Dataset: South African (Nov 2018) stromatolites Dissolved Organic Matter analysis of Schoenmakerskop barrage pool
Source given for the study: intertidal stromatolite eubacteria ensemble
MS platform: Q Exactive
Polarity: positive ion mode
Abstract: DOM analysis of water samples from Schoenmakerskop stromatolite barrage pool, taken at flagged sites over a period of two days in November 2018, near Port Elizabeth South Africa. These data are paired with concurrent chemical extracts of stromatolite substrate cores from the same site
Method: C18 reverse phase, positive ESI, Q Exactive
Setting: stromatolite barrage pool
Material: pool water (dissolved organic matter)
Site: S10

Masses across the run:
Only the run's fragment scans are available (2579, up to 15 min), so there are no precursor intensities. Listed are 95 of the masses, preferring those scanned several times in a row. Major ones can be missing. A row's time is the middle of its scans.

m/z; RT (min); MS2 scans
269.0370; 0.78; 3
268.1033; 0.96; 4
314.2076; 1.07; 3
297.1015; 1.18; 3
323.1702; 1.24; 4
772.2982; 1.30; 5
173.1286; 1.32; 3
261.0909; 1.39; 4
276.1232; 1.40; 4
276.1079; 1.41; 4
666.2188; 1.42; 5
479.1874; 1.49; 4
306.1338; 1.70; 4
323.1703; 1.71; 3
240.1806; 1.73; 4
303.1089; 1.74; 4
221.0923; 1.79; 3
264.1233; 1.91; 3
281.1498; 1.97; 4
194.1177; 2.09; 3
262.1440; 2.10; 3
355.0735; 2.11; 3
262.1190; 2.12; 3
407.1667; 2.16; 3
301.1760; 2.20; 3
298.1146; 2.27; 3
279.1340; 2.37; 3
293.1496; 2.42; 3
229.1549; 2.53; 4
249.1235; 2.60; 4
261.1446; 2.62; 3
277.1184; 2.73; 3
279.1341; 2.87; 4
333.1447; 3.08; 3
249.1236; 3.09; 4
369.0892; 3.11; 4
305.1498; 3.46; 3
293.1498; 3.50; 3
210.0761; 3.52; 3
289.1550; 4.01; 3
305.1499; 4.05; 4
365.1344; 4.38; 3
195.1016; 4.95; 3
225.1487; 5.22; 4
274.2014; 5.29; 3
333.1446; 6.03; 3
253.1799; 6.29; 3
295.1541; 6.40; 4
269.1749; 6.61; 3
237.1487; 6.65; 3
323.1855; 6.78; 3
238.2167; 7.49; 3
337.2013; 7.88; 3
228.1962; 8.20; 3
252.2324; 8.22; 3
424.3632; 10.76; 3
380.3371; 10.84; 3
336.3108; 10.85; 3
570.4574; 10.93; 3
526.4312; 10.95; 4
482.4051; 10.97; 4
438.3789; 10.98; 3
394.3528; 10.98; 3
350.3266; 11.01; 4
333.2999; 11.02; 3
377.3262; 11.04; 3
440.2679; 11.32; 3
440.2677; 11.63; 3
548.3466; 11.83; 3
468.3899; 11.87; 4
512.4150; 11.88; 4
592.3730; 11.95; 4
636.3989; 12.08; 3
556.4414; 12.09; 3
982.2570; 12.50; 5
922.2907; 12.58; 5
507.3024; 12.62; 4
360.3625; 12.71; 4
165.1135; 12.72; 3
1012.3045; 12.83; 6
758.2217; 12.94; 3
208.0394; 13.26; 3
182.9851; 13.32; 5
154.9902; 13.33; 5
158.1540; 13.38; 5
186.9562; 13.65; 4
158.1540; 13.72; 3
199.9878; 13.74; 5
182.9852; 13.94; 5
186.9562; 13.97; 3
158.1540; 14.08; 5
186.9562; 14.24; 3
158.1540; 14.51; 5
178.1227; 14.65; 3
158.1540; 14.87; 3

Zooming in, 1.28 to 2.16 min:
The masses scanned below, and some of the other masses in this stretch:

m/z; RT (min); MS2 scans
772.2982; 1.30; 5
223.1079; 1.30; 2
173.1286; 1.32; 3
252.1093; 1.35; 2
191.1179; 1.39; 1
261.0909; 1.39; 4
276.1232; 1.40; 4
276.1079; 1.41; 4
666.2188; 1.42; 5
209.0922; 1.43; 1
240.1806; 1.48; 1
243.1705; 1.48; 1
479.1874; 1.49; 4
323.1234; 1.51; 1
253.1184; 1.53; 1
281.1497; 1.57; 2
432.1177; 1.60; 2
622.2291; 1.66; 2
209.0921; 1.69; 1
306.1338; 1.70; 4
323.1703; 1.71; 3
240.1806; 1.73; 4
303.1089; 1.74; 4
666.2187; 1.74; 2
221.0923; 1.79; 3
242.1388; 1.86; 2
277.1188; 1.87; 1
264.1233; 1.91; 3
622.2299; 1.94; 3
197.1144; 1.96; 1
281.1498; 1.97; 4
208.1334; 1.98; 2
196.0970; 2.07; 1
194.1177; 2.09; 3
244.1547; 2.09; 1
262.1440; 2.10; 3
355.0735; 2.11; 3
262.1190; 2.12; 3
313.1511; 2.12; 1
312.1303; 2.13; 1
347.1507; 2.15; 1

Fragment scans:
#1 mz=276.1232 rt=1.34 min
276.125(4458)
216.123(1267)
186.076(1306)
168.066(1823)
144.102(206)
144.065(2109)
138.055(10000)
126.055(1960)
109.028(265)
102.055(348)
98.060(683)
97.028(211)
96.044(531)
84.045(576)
The ion is C15H18NO4+.
Peak formulas, by exact mass:
  276.125 = precursor
  186.076 = C8H12NO4+ (C7H6 lost)
  168.066 = C8H10NO3+
  144.065 = C6H10NO3+
  138.055 = C7H8NO2+
  126.055 = C6H8NO2+
  98.060 = C5H8NO+
  96.044 = C5H6NO+
  84.045 = C4H6NO+

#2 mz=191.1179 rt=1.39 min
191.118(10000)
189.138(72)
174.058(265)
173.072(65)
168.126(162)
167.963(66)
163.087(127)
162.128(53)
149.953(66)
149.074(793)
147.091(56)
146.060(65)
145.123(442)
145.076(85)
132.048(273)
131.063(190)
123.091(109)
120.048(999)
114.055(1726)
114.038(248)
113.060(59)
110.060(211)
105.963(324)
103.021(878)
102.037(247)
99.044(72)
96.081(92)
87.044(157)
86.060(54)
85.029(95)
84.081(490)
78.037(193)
Tentative composition C11H15N2O+. This ion alone may not settle the call.

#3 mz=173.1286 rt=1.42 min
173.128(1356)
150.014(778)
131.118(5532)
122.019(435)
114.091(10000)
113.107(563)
[M+H]+ of C8H16N2O2, probably N-(4-acetamidobutyl)acetamide, CC(=O)NCCCCNC(C)=O. Class: Carboxylic acids and derivatives.
Peak formulas, by exact mass:
  173.128 = precursor
  131.118 = C6H15N2O+ (C2H2O lost)
  114.091 = C6H12NO+ from *CCCCNC(C)=O
  113.107 = C6H13N2+ (C2H4O2 lost)
Chance of each structure for C8H16N2O2 [M+H]+:
  N-(4-acetamidobutyl)acetamide, CC(=O)NCCCCNC(C)=O: 0.76
  none of these: 0.24

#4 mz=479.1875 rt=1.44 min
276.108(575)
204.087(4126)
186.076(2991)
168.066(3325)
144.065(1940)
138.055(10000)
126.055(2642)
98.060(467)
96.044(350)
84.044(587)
Likely (NAG)(NAM)-None, CC(=O)NC1C(OC2C(CO)OC(O)C(NC(C)=O)C2OC(C)C(=O)O)OC(CO)C(O)C1O or a close isomer (C19H32N2O13, [M+H-H2O]+). Class: Organooxygen compounds.
Peak formulas, by exact mass:
  276.108 = C11H18NO7+
  204.087 = C8H14NO5+
  186.076 = C8H12NO4+
  168.066 = C8H10NO3+
  144.065 = C6H10NO3+
  138.055 = C7H8NO2+
  126.055 = C6H8NO2+
  98.060 = C5H8NO+
  84.044 = C4H6NO+
Chance of each structure:
  (NAG)(NAM)-None, CC(=O)NC1C(OC2C(CO)OC(O)C(NC(C)=O)C2OC(C)C(=O)O)OC(CO)C(O)C1O as [M+H-H2O]+: 0.48
  (NAG)(anNAM)-None, CC(=O)NC1C(OC2C3COC(O3)C(NC(C)=O)C2OC(C)C(=O)O)OC(CO)C(O)C1O as [M+H]+: 0.07
  beta-MurNAc-(1->4)-GlcpNAc, CC(=O)NC1C(O)OC(CO)C(OC2OC(CO)C(O)C(OC(C)C(=O)O)C2NC(C)=O)C1O as [M+H-H2O]+: 0.07
  CC(=O)NC1C(OC(=O)C(C)OC2C(O)C(CO)OC(O)C2NC(C)=O)OC(CO)C(O)C1O as [M+H-H2O]+: 0.03
  none of these: 0.35

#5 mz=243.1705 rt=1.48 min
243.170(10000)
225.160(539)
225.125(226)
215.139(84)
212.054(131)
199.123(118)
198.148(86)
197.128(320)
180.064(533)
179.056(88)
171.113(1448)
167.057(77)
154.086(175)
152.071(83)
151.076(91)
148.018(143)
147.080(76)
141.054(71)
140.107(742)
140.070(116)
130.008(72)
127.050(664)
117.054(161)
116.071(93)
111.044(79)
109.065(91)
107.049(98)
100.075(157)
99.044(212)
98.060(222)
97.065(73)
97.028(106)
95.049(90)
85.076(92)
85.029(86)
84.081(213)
The ion is C12H23N2O3+.
Peak formulas, by exact mass:
  243.170 = precursor
  225.160 = C12H21N2O2+ (H2O lost)
  215.139 = C10H19N2O3+ (C2H4 lost)
  198.148 = C11H20NO2+ (CH3NO lost)
  197.128 = C10H17N2O2+ (C2H6O lost)
  171.113 = C8H15N2O2+ (C4H8O lost)
  154.086 = C8H12NO2+ (C4H11NO lost)
  151.076 = C9H11O2+
  147.080 = C10H11O+
  141.054 = C7H9O3+
  140.107 = C8H14NO+
  140.070 = C7H10NO2+
  127.050 = C5H7N2O2+
  117.054 = C5H9O3+
  116.071 = C5H10NO2+
  111.044 = C6H7O2+
  109.065 = C7H9O+
  107.049 = C7H7O+
  100.075 = C5H10NO+
  99.044 = C5H7O2+
  98.060 = C5H8NO+
  97.065 = C6H9O+
  97.028 = C5H5O2+
  95.049 = C6H7O+
  85.076 = C4H9N2+
  85.029 = C4H5O2+
  84.081 = C5H10N+

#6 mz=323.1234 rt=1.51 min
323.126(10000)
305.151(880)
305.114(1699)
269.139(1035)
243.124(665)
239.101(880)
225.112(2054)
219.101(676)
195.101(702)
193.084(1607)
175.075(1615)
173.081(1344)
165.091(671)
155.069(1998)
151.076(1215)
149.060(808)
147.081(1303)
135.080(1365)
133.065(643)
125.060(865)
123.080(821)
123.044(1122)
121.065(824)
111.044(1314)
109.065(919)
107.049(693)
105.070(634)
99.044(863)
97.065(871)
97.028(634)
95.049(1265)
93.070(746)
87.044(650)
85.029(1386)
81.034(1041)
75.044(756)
Small ions: 173.081 C8H13O4+, 151.076 C9H11O2+, 135.080 C9H11O+, 125.060 C7H9O2+, 123.080 C8H11O+, 123.044 C7H7O2+, 121.065 C8H9O+, 111.044 C6H7O2+, 109.065 C7H9O+, 107.049 C7H7O+, 105.070 C8H9+, 99.044 C5H7O2+, 97.065 C6H9O+, 97.028 C5H5O2+, 95.049 C6H7O+, 93.070 C7H9+, 87.044 C4H7O2+, 85.029 C4H5O2+, 81.034 C5H5O+, 75.044 C3H7O2+.

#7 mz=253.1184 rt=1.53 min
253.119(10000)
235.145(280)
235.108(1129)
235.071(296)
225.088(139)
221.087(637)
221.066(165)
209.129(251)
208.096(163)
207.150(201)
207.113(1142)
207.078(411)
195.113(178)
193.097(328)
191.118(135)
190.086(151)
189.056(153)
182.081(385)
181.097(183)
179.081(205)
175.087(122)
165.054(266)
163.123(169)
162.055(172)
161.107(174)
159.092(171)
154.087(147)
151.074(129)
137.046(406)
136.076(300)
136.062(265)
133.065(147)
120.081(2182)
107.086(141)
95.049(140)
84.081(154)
Ion C12H17N2O4+, likely [M+H]+ of C12H16N2O4; structure open.
Peak formulas, by exact mass:
  253.119 = precursor
  235.108 = C12H15N2O3+ (H2O lost)
  225.088 = C10H13N2O4+ (C2H4 lost)
  209.129 = C11H17N2O2+ (CO2 lost)
  208.096 = C11H14NO3+ (CH3NO lost)
  207.113 = C11H15N2O2+ (CH2O2 lost)
  195.113 = C10H15N2O2+ (C2H2O2 lost)
  193.097 = C10H13N2O2+ (C2H4O2 lost)
  191.118 = C11H15N2O+ (CH2O3 lost)
  190.086 = C11H12NO2+ (CH5NO2 lost)
  182.081 = C9H12NO3+ (C3H5NO lost)
  181.097 = C9H13N2O2+ (C3H4O2 lost)
  179.081 = C9H11N2O2+ (C3H6O2 lost)
  175.087 = C10H11N2O+ (C2H6O3 lost)
  165.054 = C9H9O3+ (C3H8N2O lost)
  163.123 = C10H15N2+ (C2H2O4 lost)
  162.055 = C9H8NO2+ (C3H9NO2 lost)
  161.107 = C10H13N2+ (C2H4O4 lost)
  159.092 = C10H11N2+ (C2H6O4 lost)
  154.087 = C8H12NO2+ (C4H5NO2 lost)
  151.074 = C9H11O2+
  136.076 = C8H10NO+
  133.065 = C9H9O+
  120.081 = C8H10N+
  107.086 = C8H11+
  95.049 = C6H7O+
  84.081 = C5H10N+

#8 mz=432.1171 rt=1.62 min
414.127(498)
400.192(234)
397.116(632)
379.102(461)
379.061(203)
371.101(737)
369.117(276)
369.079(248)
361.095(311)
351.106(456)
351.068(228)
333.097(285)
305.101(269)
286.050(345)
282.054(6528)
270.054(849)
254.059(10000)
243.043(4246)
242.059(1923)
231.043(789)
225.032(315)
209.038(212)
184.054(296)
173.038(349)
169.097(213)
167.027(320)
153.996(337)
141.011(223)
Reads as iron adduct ion (FeC16H28N2O8+).

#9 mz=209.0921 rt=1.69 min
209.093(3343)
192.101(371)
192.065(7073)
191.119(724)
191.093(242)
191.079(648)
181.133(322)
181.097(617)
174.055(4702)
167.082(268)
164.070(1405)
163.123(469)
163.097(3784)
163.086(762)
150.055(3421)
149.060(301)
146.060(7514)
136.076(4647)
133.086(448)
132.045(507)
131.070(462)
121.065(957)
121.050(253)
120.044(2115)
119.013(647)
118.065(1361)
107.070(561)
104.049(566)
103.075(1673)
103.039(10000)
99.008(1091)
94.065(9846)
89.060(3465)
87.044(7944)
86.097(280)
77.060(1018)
[M+H]+ of C10H12N2O3: Kynurenine, Nc1ccccc1C(=O)CC(N)C(=O)O. Class: Organooxygen compounds.
Peak formulas, by exact mass:
  209.093 = precursor
  192.065 = C10H10NO3+ (NH3 lost)
  181.097 = C9H13N2O2+ (CO lost)
  174.055 = C10H8NO2+ (H2O + NH3 lost)
  164.070 = C9H10NO2+ (CH3NO lost)
  163.086 = C9H11N2O+ (CH2O2 lost)
  150.055 = C8H8NO2+ (C2H5NO lost)
  146.060 = C9H8NO+ (CH5NO2 lost)
  136.076 = C8H10NO+ from *CC(=O)c1ccccc1N
  132.045 = C8H6NO+ (C2H7NO2 lost)
  131.070 = C6H11O3+ (C4H2N2 lost)
  121.065 = C8H9O+ (C2H4N2O2 lost)
  120.044 = C7H6NO+ from *C(=O)c1ccccc1N
  118.065 = C8H8N+ (C2H5NO3 lost)
  104.049 = C7H6N+
  103.039 = C4H7O3+
  99.008 = C4H3O3+
  94.065 = C6H8N+ from *c1ccccc1N
  89.060 = C4H9O2+
  87.044 = C4H7O2+
  77.060 = C3H9O2+
Chance of each structure for C10H12N2O3 [M+H]+:
  Kynurenine, Nc1ccccc1C(=O)CC(N)C(=O)O: 0.97
  none of these: 0.03

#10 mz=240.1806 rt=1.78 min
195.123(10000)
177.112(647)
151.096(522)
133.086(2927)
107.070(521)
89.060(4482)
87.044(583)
Ion C10H26NO5+, likely [M+NH4]+ of C10H22O5; structure open. Class: Organooxygen compounds.
Peak formulas, by exact mass:
  195.123 = C8H19O5+ (C2H7N lost)
  177.112 = C8H17O4+
  151.096 = C6H15O4+ (C4H11NO lost)
  107.070 = C4H11O3+
  89.060 = C4H9O2+
  87.044 = C4H7O2+
Chance of each structure for C10H22O5 [M+NH4]+:
  3,6,9,12-Tetraoxatetradecan-1-ol, CCOCCOCCOCCOCCO: 0.43
  none of these: 0.57

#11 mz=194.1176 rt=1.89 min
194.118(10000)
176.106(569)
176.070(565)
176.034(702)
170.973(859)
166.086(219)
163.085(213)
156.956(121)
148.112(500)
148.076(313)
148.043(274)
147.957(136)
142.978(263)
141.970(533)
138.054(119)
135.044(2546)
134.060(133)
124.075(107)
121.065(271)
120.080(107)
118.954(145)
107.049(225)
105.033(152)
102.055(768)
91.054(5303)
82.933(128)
The ion is C11H16NO2+.
Peak formulas, by exact mass:
  194.118 = precursor
  176.106 = C11H14NO+ (H2O lost)
  166.086 = C9H12NO2+ (C2H4 lost)
  148.112 = C10H14N+ (CH2O2 lost)
  148.076 = C9H10NO+ (C2H6O lost)
  135.044 = C8H7O2+ (C3H9N lost)
  121.065 = C8H9O+ (C3H7NO lost)
  107.049 = C7H7O+ (C4H9NO lost)
  102.055 = C4H8NO2+ (C7H8 lost)
  91.054 = C7H7+
Chance of each structure for C11H16NO2 [M]+:
  benzyl-(carboxymethyl)-dimethylazanium, C[N+](C)(CC(=O)O)Cc1ccccc1: 0.06
  (4-carboxyphenyl)methyl-trimethylazanium, C[N+](C)(C)Cc1ccc(C(=O)O)cc1: 0.04
  none of these: 0.90

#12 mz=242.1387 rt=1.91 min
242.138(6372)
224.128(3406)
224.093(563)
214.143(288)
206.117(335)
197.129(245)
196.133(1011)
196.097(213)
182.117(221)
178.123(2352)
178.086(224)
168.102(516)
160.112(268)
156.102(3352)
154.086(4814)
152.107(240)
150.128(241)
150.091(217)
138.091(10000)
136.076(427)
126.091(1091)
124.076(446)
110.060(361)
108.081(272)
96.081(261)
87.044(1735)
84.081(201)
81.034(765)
Ion C12H20NO4+, likely [M+H]+ of C12H19NO4; structure open.
Peak formulas, by exact mass:
  242.138 = precursor
  224.128 = C12H18NO3+ (H2O lost)
  196.133 = C11H18NO2+ (CH2O2 lost)
  178.123 = C11H16NO+ (CH2O2 + H2O lost)
  168.102 = C9H14NO2+ (C3H6O2 lost)
  156.102 = C8H14NO2+ (C4H6O2 lost)
  154.086 = C8H12NO2+ (C4H8O2 lost)
  138.091 = C8H12NO+
  136.076 = C8H10NO+
  126.091 = C7H12NO+
  124.076 = C7H10NO+
  87.044 = C4H7O2+
  81.034 = C5H5O+

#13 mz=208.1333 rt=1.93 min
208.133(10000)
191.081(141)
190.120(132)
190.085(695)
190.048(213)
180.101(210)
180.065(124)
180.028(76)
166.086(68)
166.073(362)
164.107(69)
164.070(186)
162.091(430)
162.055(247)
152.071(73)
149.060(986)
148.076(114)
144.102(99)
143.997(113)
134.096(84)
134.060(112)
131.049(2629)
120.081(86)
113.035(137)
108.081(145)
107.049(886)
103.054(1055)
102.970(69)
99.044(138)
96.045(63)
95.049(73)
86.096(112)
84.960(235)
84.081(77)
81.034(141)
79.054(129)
The ion is C12H18NO2+.
Peak formulas, by exact mass:
  208.133 = precursor
  180.101 = C10H14NO2+ (C2H4 lost)
  164.070 = C9H10NO2+ (C3H8 lost)
  162.091 = C10H12NO+ (C2H6O lost)
  149.060 = C9H9O2+ (C3H9N lost)
  148.076 = C9H10NO+ (C3H8O lost)
  134.060 = C8H8NO+ (C4H10O lost)
  131.049 = C9H7O+
  108.081 = C7H10N+
  107.049 = C7H7O+
  103.054 = C8H7+
  99.044 = C5H7O2+
  86.096 = C5H12N+
  81.034 = C5H5O+
  79.054 = C6H7+

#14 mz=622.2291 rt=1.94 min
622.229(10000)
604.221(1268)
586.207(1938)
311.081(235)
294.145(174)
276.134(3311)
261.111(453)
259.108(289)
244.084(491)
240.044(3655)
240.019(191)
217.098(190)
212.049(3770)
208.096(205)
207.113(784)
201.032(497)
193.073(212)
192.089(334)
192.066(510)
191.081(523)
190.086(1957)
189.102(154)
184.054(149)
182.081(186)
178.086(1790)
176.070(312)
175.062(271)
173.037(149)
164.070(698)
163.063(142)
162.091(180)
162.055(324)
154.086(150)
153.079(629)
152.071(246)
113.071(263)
C29H35F3N5O5S+ fits the precursor's mass; [M+H]+ of C29H34F3N5O5S. Structure not assigned.
Peak formulas, by exact mass:
  622.229 = precursor
  604.221 = C29H33F3N5O4S+ (H2O lost)
  586.207 = C29H31F3N5O3S+ (2 H2O lost)
  261.111 = C16H18FS+
  207.113 = C11H15N2O2+
  191.081 = C10H11N2O2+
  190.086 = C11H12NO2+
  189.102 = C11H13N2O+
  178.086 = C10H12NO2+
  176.070 = C10H10NO2+
  175.062 = C5H8FN4O2+
  164.070 = C9H10NO2+
  162.091 = C10H12NO+
  162.055 = C9H8NO2+
  152.071 = C8H10NO2+
  113.071 = C5H9N2O+

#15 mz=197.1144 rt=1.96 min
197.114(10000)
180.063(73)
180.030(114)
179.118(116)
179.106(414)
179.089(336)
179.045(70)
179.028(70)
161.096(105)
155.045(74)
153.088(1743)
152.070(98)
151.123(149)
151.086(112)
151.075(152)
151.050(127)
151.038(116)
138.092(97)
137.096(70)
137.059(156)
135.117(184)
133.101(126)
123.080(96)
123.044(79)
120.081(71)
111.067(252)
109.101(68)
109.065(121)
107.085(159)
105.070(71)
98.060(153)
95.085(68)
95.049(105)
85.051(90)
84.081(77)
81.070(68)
The ion is C7H13N6O+. This ion alone may not settle the call.
Peak formulas, by exact mass:
  197.114 = precursor
  111.067 = C4H7N4+ (C3H6N2O lost)

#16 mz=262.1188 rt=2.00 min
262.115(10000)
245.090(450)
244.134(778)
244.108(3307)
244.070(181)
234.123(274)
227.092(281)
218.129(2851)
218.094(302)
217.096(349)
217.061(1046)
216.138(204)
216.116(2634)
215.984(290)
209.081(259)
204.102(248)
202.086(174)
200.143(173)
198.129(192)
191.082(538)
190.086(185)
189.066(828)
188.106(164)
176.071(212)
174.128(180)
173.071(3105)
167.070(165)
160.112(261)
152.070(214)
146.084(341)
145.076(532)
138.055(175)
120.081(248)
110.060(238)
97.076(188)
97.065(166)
Ion C13H16N3O3+, likely [M+H]+ of C13H15N3O3; structure open.
Peak formulas, by exact mass:
  244.108 = C13H14N3O2+ (H2O lost)
  234.123 = C12H16N3O2+ (CO lost)
  218.129 = C12H16N3O+ (CO2 lost)
  217.061 = C11H9N2O3+ (C2H7N lost)
  204.102 = C12H14NO2+ (CH2N2O lost)
  202.086 = C12H12NO2+ (CH4N2O lost)
  191.082 = C10H11N2O2+ (C3H5NO lost)
  190.086 = C11H12NO2+ (C2H4N2O lost)
  189.066 = C10H9N2O2+ (C3H7NO lost)
  188.106 = C12H14NO+ (CH2N2O2 lost)
  176.071 = C10H10NO2+ (C3H6N2O lost)
  174.128 = C12H16N+ (CN2O3 lost)
  173.071 = C10H9N2O+ (C3H7NO2 lost)
  167.070 = C9H11O3+ (C4H5N3 lost)
  160.112 = C11H14N+
  152.070 = C8H10NO2+
  146.084 = C9H10N2+•
  145.076 = C9H9N2+
  138.055 = C7H8NO2+
  120.081 = C8H10N+
  110.060 = C6H8NO+
  97.076 = C5H9N2+
  97.065 = C6H9O+

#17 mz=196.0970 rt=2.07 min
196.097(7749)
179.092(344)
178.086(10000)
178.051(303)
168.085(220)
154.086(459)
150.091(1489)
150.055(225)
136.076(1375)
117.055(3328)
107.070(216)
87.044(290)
Ion C10H14NO3+, likely [M+H]+ of C10H13NO3; structure open.
Peak formulas, by exact mass:
  196.097 = precursor
  178.086 = C10H12NO2+ (H2O lost)
  154.086 = C8H12NO2+ (C2H2O lost)
  150.091 = C9H12NO+ (CH2O2 lost)
  136.076 = C8H10NO+ (C2H4O2 lost)
  117.055 = C5H9O3+ (C5H5N lost)

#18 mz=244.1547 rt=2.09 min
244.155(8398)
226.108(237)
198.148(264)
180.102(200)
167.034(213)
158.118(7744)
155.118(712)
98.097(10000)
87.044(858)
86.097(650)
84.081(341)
The ion is C12H22NO4+.
Peak formulas, by exact mass:
  244.155 = precursor
  158.118 = C8H16NO2+ (C4H6O2 lost)
  98.097 = C6H12N+
  87.044 = C4H7O2+
  86.097 = C5H12N+

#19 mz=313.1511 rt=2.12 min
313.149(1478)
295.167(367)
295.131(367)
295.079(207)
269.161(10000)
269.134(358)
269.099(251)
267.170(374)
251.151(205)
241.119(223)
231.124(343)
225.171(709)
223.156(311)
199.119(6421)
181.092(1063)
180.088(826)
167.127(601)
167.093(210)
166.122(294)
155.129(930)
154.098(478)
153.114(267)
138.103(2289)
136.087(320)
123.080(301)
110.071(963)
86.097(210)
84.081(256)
Mass differences fit CO2 to 269.161. Small ions: 155.129 C7H15N4+, 138.103 C7H12N3+, 110.071 C5H8N3+. Candidate ion formulas, none certain: C13H21N4O5+, score 0.29.

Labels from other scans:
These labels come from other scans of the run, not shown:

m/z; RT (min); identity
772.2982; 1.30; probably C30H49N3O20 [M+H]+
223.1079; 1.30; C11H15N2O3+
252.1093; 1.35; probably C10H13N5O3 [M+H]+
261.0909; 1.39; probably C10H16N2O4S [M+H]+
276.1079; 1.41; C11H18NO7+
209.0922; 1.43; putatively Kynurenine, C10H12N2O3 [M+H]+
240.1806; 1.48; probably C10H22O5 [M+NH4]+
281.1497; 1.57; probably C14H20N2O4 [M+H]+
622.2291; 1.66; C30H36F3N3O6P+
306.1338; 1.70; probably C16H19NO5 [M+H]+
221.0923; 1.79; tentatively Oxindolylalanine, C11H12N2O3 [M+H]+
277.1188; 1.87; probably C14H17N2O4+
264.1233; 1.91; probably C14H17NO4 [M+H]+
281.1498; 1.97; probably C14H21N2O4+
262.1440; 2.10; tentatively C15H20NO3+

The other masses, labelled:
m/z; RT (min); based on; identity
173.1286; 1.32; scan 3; likely N-(4-acetamidobutyl)acetamide, C8H16N2O2 [M+H]+
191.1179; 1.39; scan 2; tentatively C11H15N2O+
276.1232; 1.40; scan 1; C15H18NO4+
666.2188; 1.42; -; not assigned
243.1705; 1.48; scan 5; C12H23N2O3+
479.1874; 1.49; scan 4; likely (NAG)(NAM)-None or an isomer, C19H32N2O13 [M+H-H2O]+
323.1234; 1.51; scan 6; not assigned
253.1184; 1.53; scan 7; probably C12H16N2O4 [M+H]+
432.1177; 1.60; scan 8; probably an iron adduct ion
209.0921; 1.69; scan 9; Kynurenine, C10H12N2O3 [M+H]+
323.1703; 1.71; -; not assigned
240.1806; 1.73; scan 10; probably C10H22O5 [M+NH4]+
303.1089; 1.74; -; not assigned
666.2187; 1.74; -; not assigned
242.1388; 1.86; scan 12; probably C12H19NO4 [M+H]+
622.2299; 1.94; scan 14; probably C29H34F3N5O5S [M+H]+
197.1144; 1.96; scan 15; probably C7H13N6O+
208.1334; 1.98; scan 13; C12H18NO2+
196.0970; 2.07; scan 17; probably C10H13NO3 [M+H]+
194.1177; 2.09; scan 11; C11H16NO2+
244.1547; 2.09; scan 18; C12H22NO4+
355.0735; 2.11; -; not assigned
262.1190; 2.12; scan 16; probably C13H15N3O3 [M+H]+
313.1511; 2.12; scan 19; not assigned
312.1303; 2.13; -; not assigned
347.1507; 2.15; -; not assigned